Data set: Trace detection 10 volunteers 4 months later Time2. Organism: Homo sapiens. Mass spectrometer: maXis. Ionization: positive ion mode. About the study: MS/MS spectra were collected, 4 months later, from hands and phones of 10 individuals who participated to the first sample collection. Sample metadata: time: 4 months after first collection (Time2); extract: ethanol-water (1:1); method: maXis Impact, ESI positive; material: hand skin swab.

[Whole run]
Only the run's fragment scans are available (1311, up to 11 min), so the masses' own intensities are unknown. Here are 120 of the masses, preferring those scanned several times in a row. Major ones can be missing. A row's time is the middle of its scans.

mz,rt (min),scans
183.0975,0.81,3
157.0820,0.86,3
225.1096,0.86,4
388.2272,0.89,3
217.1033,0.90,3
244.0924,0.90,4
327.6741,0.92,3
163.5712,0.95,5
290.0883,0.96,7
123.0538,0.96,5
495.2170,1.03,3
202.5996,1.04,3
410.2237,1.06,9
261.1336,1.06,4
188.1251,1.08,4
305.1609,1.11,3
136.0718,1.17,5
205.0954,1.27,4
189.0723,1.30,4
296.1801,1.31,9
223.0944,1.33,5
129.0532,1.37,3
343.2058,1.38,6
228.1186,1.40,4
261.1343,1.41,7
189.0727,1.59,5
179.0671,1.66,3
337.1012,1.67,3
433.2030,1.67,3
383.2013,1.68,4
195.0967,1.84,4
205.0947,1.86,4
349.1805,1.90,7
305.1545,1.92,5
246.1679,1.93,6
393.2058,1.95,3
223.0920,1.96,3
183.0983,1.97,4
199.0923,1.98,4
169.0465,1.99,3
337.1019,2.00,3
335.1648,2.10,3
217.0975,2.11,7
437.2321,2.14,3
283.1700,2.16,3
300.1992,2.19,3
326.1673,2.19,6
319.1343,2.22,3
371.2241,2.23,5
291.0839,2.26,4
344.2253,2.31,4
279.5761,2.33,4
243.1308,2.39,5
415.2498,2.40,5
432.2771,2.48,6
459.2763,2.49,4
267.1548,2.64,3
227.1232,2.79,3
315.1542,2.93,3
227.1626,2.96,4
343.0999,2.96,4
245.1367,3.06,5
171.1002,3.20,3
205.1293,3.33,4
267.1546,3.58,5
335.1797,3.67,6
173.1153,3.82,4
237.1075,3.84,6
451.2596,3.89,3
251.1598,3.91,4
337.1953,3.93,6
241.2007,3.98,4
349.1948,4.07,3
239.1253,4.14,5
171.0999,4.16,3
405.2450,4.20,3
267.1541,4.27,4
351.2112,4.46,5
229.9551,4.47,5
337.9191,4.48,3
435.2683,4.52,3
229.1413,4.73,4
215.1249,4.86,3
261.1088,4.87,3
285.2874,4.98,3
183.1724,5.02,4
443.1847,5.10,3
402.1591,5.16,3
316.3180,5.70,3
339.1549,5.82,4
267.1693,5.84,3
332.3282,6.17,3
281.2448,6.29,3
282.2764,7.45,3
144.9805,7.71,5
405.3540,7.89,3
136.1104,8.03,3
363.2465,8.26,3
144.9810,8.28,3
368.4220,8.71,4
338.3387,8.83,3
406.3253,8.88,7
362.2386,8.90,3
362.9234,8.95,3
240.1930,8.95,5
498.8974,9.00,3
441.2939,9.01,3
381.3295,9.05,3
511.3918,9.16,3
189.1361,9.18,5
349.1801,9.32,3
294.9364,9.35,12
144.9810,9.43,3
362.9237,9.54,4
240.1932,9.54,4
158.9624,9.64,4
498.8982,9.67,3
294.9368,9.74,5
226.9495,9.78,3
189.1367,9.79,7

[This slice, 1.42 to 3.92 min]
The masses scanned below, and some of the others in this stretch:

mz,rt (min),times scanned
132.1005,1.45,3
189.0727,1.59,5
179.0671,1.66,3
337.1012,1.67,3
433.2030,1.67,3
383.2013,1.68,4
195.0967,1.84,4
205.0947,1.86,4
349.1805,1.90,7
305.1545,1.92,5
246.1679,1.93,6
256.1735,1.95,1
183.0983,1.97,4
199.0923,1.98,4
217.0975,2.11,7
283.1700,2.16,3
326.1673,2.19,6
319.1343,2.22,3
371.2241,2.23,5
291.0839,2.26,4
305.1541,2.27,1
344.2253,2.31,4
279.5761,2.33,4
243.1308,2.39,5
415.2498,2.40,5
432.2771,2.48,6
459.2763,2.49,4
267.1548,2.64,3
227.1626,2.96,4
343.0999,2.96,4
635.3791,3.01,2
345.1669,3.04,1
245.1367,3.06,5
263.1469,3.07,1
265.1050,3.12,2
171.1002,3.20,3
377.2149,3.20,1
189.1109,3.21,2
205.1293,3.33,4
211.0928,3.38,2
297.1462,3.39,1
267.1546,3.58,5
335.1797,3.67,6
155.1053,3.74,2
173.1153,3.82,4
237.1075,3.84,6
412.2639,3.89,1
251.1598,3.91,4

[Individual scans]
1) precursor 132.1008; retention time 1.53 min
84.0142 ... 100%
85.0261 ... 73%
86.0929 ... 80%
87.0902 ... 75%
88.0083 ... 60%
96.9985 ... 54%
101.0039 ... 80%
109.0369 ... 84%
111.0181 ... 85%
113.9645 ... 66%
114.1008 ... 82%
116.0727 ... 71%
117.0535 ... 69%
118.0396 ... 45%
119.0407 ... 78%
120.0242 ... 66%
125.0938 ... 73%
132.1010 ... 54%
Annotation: Ion formula probably C6H14NO2+. This scan alone may not settle the call. Much of the strong signal is not assigned to this ion.

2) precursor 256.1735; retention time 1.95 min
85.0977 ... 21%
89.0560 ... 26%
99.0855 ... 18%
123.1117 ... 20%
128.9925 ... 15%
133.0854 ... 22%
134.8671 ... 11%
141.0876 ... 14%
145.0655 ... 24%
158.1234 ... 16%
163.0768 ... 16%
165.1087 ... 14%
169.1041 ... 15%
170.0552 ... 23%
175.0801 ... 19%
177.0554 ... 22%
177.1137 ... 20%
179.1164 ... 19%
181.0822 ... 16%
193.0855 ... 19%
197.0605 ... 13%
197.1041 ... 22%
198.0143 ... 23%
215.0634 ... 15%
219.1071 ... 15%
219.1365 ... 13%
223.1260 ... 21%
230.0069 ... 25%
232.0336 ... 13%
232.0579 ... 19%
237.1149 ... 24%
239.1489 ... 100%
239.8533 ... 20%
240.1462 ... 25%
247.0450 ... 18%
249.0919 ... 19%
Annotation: Ion formula probably C10H26NO6+. This ion alone may not settle the call. Much of the strong signal is not assigned to this ion.

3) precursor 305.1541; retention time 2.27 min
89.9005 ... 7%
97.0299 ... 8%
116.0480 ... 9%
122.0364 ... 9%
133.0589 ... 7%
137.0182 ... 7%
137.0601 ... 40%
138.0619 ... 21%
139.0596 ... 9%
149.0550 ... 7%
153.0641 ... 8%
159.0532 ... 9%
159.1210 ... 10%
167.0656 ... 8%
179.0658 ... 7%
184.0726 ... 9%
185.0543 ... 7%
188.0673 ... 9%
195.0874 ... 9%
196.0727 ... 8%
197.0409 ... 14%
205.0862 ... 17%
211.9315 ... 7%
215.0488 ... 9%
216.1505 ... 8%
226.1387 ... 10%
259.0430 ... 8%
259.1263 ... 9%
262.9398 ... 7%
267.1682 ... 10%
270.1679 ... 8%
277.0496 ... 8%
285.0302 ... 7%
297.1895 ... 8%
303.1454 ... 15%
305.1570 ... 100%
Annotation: Ion formula probably C12H26NaO7+. This ion alone may not settle the call.

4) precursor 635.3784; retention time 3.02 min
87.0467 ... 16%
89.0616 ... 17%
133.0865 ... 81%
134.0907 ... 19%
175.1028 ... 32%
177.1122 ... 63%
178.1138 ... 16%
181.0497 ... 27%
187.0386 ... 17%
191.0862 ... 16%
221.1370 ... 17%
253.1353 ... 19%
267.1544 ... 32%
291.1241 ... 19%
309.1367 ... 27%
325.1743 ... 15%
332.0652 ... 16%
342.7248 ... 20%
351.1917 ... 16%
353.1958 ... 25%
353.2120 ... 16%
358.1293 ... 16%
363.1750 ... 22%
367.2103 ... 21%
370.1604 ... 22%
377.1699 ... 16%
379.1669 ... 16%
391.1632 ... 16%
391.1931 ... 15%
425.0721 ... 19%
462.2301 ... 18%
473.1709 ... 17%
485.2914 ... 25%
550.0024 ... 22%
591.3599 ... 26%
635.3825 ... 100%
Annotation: Ion formula C28H59O15+; adduct and structure open. This scan alone may not settle the call. Much of the strong signal is not assigned to this ion.

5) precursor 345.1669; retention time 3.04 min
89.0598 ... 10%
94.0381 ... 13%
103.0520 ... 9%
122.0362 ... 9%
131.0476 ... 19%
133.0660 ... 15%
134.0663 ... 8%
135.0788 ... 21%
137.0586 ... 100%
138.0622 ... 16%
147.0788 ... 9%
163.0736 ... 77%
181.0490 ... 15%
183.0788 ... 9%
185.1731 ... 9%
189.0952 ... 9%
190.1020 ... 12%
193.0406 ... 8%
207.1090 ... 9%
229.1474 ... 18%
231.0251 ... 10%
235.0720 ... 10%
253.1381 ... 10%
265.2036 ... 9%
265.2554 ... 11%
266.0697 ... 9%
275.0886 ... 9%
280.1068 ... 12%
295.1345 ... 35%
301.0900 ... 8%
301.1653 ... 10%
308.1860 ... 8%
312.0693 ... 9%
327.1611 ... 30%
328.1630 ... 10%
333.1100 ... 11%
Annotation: Ion formula C20H25O5+; adduct and structure open. (p = 0.93).
Assigned peaks:
  131.0476: C9H7O+
  133.0660: C9H9O+
  135.0788: C9H11O+
  137.0586: C8H9O2+
  147.0788: C10H11O+
  163.0736: C10H11O2+
  181.0490: C9H9O4+
  183.0788: C13H11O+
  275.0886: C15H15O5+
  295.1345: C19H19O3+
  327.1611: C20H23O4+
Possible structures (probability):
  0.09 3,4-Divanillyltetrahydrofuran, COc1cc(CC2COCC2Cc2ccc(O)c(OC)c2)ccc1O as [M+H]+
  0.07 Secoisolariciresinol, COc1cc(CC(CO)C(CO)Cc2ccc(O)c(OC)c2)ccc1O as [M+H-H2O]+
  0.84 other

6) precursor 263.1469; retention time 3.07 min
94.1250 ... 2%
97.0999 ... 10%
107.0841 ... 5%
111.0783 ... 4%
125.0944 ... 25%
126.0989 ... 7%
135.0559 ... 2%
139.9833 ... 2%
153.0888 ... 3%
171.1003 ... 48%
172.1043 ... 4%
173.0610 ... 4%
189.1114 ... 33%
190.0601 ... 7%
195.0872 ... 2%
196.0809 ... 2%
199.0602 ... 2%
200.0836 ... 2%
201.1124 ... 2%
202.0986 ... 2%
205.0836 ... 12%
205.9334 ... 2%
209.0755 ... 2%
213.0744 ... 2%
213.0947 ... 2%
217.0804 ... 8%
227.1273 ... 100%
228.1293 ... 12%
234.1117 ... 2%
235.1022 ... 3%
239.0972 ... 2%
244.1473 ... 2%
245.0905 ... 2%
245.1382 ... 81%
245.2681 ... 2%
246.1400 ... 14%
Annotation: Ion C12H23O6+, likely [M+H]+ of C12H22O6; structure open. (p = 0.96). Likely class: Hydroxy acids and derivatives.
Assigned peaks:
  97.0999: C7H13+
  107.0841: C8H11+
  125.0944: C8H13O+
  171.1003: C9H15O3+
  189.1114: C9H17O4+
  227.1273: C12H19O4+
  245.1382: C12H21O5+

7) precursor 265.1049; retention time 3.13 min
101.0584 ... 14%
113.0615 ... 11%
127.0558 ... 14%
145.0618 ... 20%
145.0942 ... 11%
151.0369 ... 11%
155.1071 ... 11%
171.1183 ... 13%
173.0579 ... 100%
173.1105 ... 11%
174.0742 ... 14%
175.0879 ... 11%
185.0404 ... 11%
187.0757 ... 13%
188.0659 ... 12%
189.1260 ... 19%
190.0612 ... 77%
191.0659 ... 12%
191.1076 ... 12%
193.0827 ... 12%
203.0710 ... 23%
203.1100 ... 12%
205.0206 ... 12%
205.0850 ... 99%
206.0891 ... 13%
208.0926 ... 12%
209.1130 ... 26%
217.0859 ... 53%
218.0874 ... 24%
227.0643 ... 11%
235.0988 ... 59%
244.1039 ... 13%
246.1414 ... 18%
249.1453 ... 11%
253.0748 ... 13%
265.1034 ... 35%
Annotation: Ion formula C14H17O5+; adduct and structure open. (p = 0.99).
Assigned peaks:
  101.0584: C5H9O2+
  127.0558: C10H7+
  151.0369: C8H7O3+
  173.0579: C11H9O2+
  187.0757: C12H11O2+
  191.1076: C12H15O2+
  203.0710: C12H11O3+
  205.0850: C12H13O3+
  217.0859: C13H13O3+
  235.0988: C13H15O4+

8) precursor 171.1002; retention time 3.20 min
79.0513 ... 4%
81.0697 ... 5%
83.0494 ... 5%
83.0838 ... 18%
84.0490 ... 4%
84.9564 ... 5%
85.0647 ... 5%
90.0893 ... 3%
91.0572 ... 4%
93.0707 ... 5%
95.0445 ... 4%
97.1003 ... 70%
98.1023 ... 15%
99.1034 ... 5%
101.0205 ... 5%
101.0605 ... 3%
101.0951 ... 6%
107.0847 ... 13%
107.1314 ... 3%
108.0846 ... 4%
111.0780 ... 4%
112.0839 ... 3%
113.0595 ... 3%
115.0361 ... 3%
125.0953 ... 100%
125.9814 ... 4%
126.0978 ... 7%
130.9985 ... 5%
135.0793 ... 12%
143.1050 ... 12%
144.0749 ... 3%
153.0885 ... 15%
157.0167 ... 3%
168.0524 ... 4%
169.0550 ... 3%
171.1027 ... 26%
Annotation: Ion formula C9H15O3+; adduct and structure open. (p = 0.98).
Assigned peaks:
  81.0697: C6H9+
  83.0494: C5H7O+
  83.0838: C6H11+
  85.0647: C5H9O+
  93.0707: C7H9+
  97.1003: C7H13+
  101.0951: C6H13O+
  107.0847: C8H11+
  125.0953: C8H13O+
  135.0793: C9H11O+
  143.1050: C8H15O2+
  171.1027: C9H15O3+ (precursor)
Possible structures for C9H14O3 [M+H]+ (probability):
  0.05 3-butyl-3-methyloxolane-2,5-dione, CCCCC1(C)CC(=O)OC1=O
  0.05 3,3,4,4-tetramethyloxane-2,6-dione, CC1(C)CC(=O)OC(=O)C1(C)C
  0.03 3-methyl-3-propyloxane-2,6-dione, CCCC1(C)CCC(=O)OC1=O
  0.87 other

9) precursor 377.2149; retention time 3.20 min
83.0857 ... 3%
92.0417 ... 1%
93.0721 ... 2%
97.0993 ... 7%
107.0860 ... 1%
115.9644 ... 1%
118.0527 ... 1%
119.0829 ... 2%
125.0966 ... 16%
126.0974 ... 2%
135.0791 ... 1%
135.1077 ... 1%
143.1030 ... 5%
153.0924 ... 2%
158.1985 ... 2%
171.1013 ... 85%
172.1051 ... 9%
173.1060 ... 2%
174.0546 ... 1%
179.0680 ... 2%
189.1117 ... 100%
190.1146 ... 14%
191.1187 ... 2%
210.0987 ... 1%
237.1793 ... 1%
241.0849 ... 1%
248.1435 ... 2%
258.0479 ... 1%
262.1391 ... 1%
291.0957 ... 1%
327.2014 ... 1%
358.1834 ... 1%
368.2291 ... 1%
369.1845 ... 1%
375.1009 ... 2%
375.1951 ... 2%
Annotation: Ion formula C18H33O8+; adduct and structure open. (p = 1.00). Likely class: Fatty Acyls.
Assigned peaks:
  97.0993: C7H13+
  125.0966: C8H13O+
  171.1013: C9H15O3+
  189.1117: C9H17O4+

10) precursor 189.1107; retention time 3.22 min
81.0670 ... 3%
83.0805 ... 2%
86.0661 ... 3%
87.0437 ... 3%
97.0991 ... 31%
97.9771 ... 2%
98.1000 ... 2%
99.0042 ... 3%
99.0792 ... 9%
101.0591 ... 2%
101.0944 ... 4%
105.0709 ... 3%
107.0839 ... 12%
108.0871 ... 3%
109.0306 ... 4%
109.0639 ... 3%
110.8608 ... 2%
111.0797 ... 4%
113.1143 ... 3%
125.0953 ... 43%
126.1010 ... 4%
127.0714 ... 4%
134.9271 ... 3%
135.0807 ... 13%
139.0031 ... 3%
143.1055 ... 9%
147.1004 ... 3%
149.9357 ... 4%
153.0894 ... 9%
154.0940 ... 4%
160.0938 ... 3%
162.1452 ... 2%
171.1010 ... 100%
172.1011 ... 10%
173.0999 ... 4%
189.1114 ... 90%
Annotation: [M+H]+ of C9H16O4; best candidate, uncertain: Azelaic acid, O=C(O)CCCCCCCC(=O)O. (p = 0.69). Likely class: Fatty Acyls.
Assigned peaks:
  99.0792: C6H11O+
  101.0944: C6H13O+
  107.0839: C8H11+
  125.0953: C8H13O+
  135.0807: C9H11O+
  143.1055: C8H15O2+
  153.0894: C9H13O2+
  171.1010: C9H15O3+
  189.1114: C9H17O4+ (precursor)
Possible structures for C9H16O4 [M+H]+ (probability):
  0.69 Azelaic acid, O=C(O)CCCCCCCC(=O)O
  0.31 other

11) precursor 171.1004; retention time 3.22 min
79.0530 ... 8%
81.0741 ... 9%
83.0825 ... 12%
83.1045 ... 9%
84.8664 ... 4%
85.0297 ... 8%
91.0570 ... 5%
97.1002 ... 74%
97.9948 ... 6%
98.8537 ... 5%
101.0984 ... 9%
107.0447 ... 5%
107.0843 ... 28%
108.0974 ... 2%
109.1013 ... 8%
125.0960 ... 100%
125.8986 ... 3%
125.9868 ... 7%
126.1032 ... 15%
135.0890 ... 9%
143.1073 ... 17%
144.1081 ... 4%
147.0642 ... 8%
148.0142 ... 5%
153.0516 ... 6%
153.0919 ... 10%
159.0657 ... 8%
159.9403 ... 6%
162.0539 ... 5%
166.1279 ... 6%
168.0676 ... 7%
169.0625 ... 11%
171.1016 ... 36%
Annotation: Appears at about the same time as scan 10, and together they fit one molecule, C9H16O4, as [M+H]+ there and [M+H-H2O]+ here. The ion is then C9H15O3+.
Assigned peaks:
  79.0530: C6H7+
  85.0297: C4H5O2+
  97.1002: C7H13+
  107.0843: C8H11+
  109.1013: C8H13+
  125.0960: C8H13O+
  143.1073: C8H15O2+
  153.0919: C9H13O2+
  171.1016: C9H15O3+ (precursor)
Possible structures for C9H14O3 [M+H]+ (probability):
  0.05 3-butyl-3-methyloxolane-2,5-dione, CCCCC1(C)CC(=O)OC1=O
  0.05 3,3,4,4-tetramethyloxane-2,6-dione, CC1(C)CC(=O)OC(=O)C1(C)C
  0.03 3-methyl-3-propyloxane-2,6-dione, CCCC1(C)CCC(=O)OC1=O
  0.87 other

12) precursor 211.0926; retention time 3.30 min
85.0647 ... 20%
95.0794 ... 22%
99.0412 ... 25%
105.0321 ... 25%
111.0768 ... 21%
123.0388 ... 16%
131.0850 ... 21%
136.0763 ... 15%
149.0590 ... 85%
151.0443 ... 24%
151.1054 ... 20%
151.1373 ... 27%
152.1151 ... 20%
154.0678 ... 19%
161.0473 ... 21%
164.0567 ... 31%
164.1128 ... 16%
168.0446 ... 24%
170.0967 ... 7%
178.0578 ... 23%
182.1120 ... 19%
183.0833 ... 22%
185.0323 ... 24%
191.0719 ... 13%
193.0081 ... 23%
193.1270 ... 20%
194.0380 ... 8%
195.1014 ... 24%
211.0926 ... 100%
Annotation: Ion formula probably C9H16NaO4+. This ion alone may not settle the call. Much of the strong signal is not assigned to this ion.

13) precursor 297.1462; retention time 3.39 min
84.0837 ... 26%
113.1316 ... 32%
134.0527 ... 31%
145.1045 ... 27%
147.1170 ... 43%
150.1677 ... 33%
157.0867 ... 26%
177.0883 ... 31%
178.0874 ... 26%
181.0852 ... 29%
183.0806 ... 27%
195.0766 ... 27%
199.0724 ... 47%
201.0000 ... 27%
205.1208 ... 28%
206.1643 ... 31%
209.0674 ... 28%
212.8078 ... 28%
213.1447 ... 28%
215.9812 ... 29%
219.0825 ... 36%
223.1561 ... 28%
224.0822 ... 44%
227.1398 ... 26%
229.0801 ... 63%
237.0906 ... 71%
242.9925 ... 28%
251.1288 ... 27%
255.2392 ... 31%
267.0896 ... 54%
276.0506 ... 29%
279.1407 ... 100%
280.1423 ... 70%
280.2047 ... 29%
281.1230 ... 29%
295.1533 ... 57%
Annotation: Ion formula probably C19H21O3+. This scan alone may not settle the call. Much of the strong signal is not assigned to this ion.

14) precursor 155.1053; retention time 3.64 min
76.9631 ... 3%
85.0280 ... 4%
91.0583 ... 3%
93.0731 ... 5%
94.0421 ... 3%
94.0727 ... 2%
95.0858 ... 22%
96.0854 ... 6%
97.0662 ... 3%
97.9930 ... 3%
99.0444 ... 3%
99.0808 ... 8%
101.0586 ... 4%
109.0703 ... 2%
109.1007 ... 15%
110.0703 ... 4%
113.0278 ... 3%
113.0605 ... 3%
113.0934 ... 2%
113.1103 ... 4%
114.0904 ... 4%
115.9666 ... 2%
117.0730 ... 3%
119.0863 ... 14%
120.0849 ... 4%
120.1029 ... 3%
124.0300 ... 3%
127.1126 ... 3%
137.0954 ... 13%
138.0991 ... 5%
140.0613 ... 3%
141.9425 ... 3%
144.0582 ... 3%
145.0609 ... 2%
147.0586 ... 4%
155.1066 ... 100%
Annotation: Ion formula C9H15O2+; adduct and structure open. (p = 0.99).
Assigned peaks:
  85.0280: C4H5O2+
  95.0858: C7H11+
  97.0662: C6H9O+
  99.0444: C5H7O2+
  99.0808: C6H11O+
  101.0586: C5H9O2+
  109.1007: C8H13+
  113.0605: C6H9O2+
  119.0863: C9H11+
  127.1126: C8H15O+
  137.0954: C9H13O+
  155.1066: C9H15O2+ (precursor)
Possible structures for C9H14O2 [M+H]+ (probability):
  0.12 Octahydrocoumarin, trans-(-)-, O=C1CCC2CCCCC2O1
  0.05 Boschnialactone, CC1CCC2CC(=O)OCC12
  0.05 5-cyclopentyloxolan-2-one, O=C1CCC(C2CCCC2)O1
  0.78 other

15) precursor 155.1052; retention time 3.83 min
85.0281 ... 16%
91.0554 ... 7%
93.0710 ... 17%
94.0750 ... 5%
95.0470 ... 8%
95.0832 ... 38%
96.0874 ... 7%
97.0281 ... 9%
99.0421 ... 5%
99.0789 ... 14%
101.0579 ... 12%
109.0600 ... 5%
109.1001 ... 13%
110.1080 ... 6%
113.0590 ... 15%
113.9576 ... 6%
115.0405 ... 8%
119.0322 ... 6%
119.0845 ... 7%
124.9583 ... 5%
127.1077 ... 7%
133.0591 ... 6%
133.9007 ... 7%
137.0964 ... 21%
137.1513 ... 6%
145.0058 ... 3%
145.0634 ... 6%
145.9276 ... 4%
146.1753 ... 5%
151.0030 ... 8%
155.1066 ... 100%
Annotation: Ion formula probably C9H15O2+. (p = 0.86).
Assigned peaks:
  85.0281: C4H5O2+
  91.0554: C7H7+
  93.0710: C7H9+
  97.0281: C5H5O2+
  99.0421: C5H7O2+
  99.0789: C6H11O+
  101.0579: C5H9O2+
  109.1001: C8H13+
  113.0590: C6H9O2+
  119.0845: C9H11+
  137.0964: C9H13O+
  155.1066: C9H15O2+ (precursor)
Possible structures for C9H14O2 [M+H]+ (probability):
  0.07 5-pentyl-3H-furan-2-one, CCCCCC1=CCC(=O)O1
  0.06 Octahydrocoumarin, trans-(-)-, O=C1CCC2CCCCC2O1
  0.87 other

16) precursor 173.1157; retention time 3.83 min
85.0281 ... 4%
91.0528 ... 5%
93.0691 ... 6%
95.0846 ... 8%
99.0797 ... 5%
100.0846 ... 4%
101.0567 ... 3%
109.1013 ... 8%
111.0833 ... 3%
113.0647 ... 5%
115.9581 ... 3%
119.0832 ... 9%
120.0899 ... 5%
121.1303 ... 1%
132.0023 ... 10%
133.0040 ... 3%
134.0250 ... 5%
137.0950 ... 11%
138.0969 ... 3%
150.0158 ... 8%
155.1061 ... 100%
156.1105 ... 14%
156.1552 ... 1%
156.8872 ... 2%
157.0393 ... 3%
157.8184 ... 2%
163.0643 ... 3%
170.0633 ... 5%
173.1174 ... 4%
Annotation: Ion C9H17O3+, likely [M+H]+ of C9H16O3; structure open. (p = 0.95).
Assigned peaks:
  85.0281: C4H5O2+
  91.0528: C7H7+
  93.0691: C7H9+
  95.0846: C7H11+
  99.0797: C6H11O+
  109.1013: C8H13+
  137.0950: C9H13O+
  155.1061: C9H15O2+
  173.1174: C9H17O3+ (precursor)
Possible structures for C9H16O3 [M+H]+ (probability):
  0.24 Hexacyclonate, O=C(O)CC1(CO)CCCCC1
  0.09 6-(2-hydroxybutyl)oxan-2-one, CCC(O)CC1CCCC(=O)O1
  0.08 FA 9:1+1O, O=CCCCCCCCC(=O)O
  0.07 8-oxo-nonanoic acid, CC(=O)CCCCCCC(=O)O
  0.52 other

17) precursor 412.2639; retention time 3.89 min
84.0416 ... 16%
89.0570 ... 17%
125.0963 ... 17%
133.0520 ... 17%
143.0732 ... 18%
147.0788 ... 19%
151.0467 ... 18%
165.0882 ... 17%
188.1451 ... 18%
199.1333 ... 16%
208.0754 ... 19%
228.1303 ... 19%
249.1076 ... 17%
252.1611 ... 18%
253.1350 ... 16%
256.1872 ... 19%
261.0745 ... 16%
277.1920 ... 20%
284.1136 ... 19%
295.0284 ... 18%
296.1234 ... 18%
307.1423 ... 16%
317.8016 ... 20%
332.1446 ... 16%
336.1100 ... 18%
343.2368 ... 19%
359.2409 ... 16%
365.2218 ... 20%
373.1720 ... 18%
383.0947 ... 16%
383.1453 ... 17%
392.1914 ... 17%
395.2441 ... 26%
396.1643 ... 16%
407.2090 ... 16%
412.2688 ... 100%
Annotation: Ion formula C20H39NNaO6+; adduct and structure open. This ion alone may not settle the call.

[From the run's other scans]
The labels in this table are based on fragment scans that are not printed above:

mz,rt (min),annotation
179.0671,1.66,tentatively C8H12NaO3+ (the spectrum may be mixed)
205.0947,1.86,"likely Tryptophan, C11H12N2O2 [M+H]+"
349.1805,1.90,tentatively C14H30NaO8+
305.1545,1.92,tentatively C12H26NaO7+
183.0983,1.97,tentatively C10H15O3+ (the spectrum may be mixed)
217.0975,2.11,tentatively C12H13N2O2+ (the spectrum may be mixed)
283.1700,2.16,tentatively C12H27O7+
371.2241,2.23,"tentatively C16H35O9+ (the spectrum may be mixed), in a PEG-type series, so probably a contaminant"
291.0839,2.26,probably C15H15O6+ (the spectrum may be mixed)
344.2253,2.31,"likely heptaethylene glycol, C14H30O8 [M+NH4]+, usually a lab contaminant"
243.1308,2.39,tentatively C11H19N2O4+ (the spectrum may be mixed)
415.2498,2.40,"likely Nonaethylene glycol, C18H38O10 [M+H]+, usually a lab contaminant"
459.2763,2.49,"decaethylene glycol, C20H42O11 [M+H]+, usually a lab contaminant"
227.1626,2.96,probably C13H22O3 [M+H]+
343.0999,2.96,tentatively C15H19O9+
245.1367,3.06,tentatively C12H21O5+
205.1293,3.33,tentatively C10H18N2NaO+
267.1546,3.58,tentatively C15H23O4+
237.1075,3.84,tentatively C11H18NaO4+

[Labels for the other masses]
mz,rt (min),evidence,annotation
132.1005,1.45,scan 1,tentatively C6H14NO2+ (the spectrum may be mixed)
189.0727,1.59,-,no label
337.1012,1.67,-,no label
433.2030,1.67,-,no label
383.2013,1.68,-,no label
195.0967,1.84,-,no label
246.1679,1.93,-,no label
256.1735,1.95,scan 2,"tentatively C10H26NO6+ (the spectrum may be mixed), in a PEG-type series, so probably a contaminant"
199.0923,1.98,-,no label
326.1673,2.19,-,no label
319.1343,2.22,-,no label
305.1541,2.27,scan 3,tentatively C12H26NaO7+
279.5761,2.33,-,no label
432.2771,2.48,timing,"probably [M+NH4]+ of the molecule that gives 415.2498 (likely Nonaethylene glycol), usually a lab contaminant"
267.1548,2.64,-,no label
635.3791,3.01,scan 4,"probably C28H59O15+ (the spectrum may be mixed), in a PEG-type series, so probably a contaminant"
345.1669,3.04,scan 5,C20H25O5+
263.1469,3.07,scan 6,probably C12H22O6 [M+H]+
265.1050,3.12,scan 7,C14H17O5+
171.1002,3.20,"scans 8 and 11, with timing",probably [M+H-H2O]+ of the molecule that gives 189.1109 (tentatively Azelaic acid)
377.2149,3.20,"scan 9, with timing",probably [2M+H]+ of the molecule that gives 189.1109 (tentatively Azelaic acid)
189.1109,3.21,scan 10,"tentatively Azelaic acid, C9H16O4 [M+H]+"
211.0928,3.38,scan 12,tentatively C9H16NaO4+ (the spectrum may be mixed)
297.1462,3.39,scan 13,tentatively C19H21O3+ (the spectrum may be mixed)
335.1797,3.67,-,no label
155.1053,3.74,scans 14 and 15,C9H15O2+
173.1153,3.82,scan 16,probably C9H16O3 [M+H]+
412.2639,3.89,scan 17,probably C20H39NNaO6+
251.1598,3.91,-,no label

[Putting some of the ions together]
- At 2.40 min, 2 masses probably come from one molecule, likely Nonaethylene glycol (C18H38O10), usually a lab contaminant: 415.2498 [M+H]+ and 432.2771 [M+NH4]+.
- At 3.21 min, 3 masses probably come from one molecule, tentatively Azelaic acid (C9H16O4): 189.1109 [M+H]+, 171.1002 [M+H-H2O]+ and 377.2149 [2M+H]+.